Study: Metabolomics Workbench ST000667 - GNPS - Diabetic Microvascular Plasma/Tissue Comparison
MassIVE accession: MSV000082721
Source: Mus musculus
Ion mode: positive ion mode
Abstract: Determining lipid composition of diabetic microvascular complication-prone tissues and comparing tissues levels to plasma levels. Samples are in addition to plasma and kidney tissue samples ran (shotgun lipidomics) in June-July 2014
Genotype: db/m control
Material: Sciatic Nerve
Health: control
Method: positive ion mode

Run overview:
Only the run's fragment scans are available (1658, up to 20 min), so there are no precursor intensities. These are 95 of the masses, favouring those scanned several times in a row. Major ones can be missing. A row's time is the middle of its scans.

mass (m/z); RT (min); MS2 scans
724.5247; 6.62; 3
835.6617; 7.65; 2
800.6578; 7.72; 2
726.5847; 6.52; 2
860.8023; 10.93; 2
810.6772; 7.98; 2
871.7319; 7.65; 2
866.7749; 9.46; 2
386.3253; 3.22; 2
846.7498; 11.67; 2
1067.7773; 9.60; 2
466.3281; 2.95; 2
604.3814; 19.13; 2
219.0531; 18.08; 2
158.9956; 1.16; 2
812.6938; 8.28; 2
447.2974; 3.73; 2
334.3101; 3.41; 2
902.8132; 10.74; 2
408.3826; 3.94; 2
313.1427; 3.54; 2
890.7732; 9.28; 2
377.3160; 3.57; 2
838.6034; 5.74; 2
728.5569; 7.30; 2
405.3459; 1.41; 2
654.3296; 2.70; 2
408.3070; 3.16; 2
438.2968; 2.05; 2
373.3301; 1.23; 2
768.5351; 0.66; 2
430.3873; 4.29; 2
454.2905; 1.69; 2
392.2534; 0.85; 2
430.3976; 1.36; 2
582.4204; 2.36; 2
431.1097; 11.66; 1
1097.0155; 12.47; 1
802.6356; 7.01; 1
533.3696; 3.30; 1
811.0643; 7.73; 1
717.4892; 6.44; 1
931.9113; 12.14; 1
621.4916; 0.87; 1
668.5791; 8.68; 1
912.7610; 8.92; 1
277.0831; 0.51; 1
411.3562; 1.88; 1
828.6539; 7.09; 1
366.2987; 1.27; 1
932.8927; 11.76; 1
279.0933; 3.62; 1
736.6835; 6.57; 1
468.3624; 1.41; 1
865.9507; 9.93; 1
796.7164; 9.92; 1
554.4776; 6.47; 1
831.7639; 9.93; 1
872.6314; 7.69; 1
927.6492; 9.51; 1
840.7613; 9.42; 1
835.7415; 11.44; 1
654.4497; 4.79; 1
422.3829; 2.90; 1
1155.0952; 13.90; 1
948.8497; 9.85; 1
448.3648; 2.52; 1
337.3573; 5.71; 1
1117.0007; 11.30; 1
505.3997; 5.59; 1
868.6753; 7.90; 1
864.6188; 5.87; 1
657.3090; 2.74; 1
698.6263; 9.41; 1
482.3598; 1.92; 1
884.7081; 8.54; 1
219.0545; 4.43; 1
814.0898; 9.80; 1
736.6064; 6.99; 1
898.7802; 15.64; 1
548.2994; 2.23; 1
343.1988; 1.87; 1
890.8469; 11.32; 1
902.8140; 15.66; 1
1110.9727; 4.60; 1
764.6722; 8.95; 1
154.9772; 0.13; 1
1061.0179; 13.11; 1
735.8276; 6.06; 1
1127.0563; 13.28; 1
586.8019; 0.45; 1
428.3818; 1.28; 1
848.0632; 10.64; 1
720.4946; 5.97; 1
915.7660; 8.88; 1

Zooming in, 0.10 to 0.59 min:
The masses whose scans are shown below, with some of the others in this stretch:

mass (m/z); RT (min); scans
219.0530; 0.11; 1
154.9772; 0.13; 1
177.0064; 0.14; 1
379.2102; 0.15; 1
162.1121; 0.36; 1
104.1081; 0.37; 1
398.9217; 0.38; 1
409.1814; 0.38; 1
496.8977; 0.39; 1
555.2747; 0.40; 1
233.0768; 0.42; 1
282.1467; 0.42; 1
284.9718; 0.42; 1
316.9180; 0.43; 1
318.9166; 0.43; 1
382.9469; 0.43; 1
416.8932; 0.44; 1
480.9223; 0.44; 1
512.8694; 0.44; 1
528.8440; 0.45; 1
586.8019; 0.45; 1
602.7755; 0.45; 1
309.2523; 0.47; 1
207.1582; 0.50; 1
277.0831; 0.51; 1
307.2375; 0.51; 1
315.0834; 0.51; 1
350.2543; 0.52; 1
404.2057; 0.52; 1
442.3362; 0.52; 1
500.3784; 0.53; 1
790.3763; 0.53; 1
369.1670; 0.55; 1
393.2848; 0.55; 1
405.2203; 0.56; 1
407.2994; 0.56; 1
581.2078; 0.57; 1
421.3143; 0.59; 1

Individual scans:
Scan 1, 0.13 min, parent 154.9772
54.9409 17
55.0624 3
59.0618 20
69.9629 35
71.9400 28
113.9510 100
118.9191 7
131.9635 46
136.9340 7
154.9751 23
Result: Reads as inorganic or metal-containing ion. Estimated probability 0.80.

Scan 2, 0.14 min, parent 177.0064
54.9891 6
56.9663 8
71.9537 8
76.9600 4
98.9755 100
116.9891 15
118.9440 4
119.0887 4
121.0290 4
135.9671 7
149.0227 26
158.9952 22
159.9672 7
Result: Reads as metal adduct ion. Estimated probability 0.59.

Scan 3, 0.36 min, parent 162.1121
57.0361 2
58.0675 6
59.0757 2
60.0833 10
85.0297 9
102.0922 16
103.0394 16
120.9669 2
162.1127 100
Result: Tentative composition C7H16NO3+. This scan alone may not settle the call. Estimated probability 0.88.
Assigned peaks:
  m/z 102.0922 C5H12NO+ (loss of C2H4O2)
  m/z 103.0394 C4H7O3+ (loss of C3H9N)
  m/z 162.1127 C7H16NO3+ precursor

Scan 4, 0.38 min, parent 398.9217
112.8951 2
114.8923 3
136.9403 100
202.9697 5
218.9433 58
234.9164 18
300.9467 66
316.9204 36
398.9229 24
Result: Reads as inorganic or metal-containing ion. Estimated probability 0.80.

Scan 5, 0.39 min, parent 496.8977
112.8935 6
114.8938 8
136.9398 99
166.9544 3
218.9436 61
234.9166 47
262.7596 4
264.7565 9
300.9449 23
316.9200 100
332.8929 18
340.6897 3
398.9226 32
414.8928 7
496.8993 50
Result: Reads as inorganic or metal-containing ion. Estimated probability 0.80.

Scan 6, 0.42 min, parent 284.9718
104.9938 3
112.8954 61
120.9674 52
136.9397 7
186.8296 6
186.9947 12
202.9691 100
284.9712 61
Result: Reads as inorganic or metal-containing ion. Estimated probability 0.80.

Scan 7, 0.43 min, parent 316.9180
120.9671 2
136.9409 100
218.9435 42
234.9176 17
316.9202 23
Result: Reads as salt cluster ion (C4H9O8PNaK2+). Estimated probability 0.97.

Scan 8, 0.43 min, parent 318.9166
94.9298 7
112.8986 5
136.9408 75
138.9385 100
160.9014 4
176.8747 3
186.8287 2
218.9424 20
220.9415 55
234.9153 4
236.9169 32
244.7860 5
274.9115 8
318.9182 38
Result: Reads as inorganic or metal-containing ion. Estimated probability 0.80.

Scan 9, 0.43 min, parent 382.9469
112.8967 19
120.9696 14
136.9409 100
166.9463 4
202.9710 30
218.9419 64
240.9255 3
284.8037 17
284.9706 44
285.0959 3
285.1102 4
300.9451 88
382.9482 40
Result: Reads as inorganic or metal-containing ion. Estimated probability 0.80.

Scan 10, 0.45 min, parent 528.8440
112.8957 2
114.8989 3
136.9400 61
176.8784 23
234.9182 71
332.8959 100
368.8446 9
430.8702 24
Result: Reads as inorganic or metal-containing ion. Estimated probability 0.80.

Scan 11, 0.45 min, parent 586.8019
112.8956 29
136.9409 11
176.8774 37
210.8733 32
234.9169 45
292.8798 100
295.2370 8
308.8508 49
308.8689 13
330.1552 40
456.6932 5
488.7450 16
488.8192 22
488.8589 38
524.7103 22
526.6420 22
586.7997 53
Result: Reads as inorganic or metal-containing ion. This scan alone may not settle the call. Estimated probability 0.78.

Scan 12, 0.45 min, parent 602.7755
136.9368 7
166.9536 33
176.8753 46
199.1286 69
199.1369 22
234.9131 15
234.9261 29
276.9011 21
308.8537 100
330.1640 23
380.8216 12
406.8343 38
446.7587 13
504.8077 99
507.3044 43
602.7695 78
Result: Reads as inorganic or metal-containing ion. This scan alone may not settle the call. Estimated probability 0.75.

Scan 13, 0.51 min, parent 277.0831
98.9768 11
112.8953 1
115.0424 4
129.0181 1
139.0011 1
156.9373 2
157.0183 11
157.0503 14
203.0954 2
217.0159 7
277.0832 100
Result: Candidate ion formulas, none certain: C10H17N2O5S+ 0.08.

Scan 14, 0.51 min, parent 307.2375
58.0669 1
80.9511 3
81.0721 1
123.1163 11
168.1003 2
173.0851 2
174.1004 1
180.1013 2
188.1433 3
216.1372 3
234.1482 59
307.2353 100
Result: Small ions: 123.1163 C9H15+. Candidate ion formulas, none certain: C18H31N2O2+ 0.36.

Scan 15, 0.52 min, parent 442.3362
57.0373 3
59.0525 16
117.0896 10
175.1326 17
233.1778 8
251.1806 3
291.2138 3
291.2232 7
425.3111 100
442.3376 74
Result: Losses from the precursor: NH3 to 425.3111.

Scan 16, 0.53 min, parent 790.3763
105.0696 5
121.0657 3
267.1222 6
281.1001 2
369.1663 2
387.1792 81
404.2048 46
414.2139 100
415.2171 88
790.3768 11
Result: C44H56NO12+; most likely C22H26O6 as [2M+NH4]+. No structure assigned. Another ion of the same compound would help confirm this. Estimated probability 0.89.
Assigned peaks:
  m/z 105.0696 C8H9+
  m/z 267.1222 C14H19O5+
  m/z 387.1792 C22H27O6+
  m/z 404.2048 C22H30NO6+
  m/z 414.2139 C20H32NO8+
  m/z 415.2171 C17H35O11+
  m/z 790.3768 C44H56NO12+ precursor

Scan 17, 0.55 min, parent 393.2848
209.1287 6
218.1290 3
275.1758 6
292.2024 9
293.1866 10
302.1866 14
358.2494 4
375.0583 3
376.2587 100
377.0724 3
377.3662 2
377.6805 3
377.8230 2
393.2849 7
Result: The ion is C21H37N4O3+. Estimated probability 0.97.
Assigned peaks:
  m/z 209.1287 C11H17N2O2+ (loss of C10H20N2O)
  m/z 275.1758 C16H23N2O2+ (loss of C5H14N2O)
  m/z 292.2024 C16H26N3O2+ (loss of C5H11NO)
  m/z 293.1866 C16H25N2O3+ (loss of C5H12N2)
  m/z 302.1866 C19H26O3+•
  m/z 376.2587 C21H34N3O3+ (loss of NH3)
  m/z 393.2849 C21H37N4O3+ precursor

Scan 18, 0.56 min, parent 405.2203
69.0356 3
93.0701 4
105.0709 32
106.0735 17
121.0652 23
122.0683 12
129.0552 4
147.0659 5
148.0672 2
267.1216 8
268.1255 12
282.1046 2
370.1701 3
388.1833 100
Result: Small ions: 121.0652 C8H9O+, 105.0709 C8H9+. Candidate ion formulas, none certain: C18H33N2O8+ 0.14.

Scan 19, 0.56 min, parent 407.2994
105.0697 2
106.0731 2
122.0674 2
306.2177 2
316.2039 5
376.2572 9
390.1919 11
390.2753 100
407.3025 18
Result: C22H39N4O3+; most likely C22H35N3O3 as [M+NH4]+. No structure assigned. Estimated probability 0.74.
Assigned peaks:
  m/z 376.2572 C21H34N3O3+ (loss of CH5N)
  m/z 390.2753 C22H36N3O3+ (loss of NH3)
  m/z 407.3025 C22H39N4O3+ precursor

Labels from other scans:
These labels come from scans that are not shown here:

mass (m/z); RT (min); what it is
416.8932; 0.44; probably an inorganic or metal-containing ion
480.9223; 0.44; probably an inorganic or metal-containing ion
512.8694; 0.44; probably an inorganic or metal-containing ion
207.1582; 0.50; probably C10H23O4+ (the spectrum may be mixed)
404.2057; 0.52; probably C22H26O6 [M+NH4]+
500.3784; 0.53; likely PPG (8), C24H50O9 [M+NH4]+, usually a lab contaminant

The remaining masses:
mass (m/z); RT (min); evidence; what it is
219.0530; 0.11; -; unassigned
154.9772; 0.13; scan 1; probably an inorganic or metal-containing ion
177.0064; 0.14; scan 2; probably a metal adduct ion
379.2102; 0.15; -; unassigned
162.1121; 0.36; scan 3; tentatively C7H16NO3+
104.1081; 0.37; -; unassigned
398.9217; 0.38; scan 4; probably an inorganic or metal-containing ion
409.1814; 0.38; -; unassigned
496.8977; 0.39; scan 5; probably an inorganic or metal-containing ion
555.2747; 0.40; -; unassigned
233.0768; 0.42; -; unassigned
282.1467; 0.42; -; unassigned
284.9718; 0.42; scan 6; probably an inorganic or metal-containing ion
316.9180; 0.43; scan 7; probably a salt cluster ion
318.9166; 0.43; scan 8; probably an inorganic or metal-containing ion
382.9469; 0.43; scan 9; probably an inorganic or metal-containing ion
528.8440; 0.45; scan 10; probably an inorganic or metal-containing ion
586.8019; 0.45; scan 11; probably an inorganic or metal-containing ion
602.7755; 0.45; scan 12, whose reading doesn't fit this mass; unassigned
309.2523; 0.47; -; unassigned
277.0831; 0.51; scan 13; unassigned
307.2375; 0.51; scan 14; unassigned
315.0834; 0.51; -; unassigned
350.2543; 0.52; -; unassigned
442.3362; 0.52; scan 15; unassigned
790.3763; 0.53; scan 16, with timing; probably [2M+NH4]+ of the molecule that gives 404.2057 (C22H26O6)
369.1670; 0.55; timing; probably [M+H-H2O]+ of the molecule that gives 404.2057 (C22H26O6)
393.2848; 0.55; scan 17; C21H37N4O3+
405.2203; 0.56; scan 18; unassigned
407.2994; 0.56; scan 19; probably C22H35N3O3 [M+NH4]+
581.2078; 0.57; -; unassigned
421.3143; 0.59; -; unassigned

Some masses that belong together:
- At 0.52 min, 3 masses probably come from one molecule, C22H26O6: 404.2057 [M+NH4]+, 369.1670 [M+H-H2O]+ and 790.3763 [2M+NH4]+.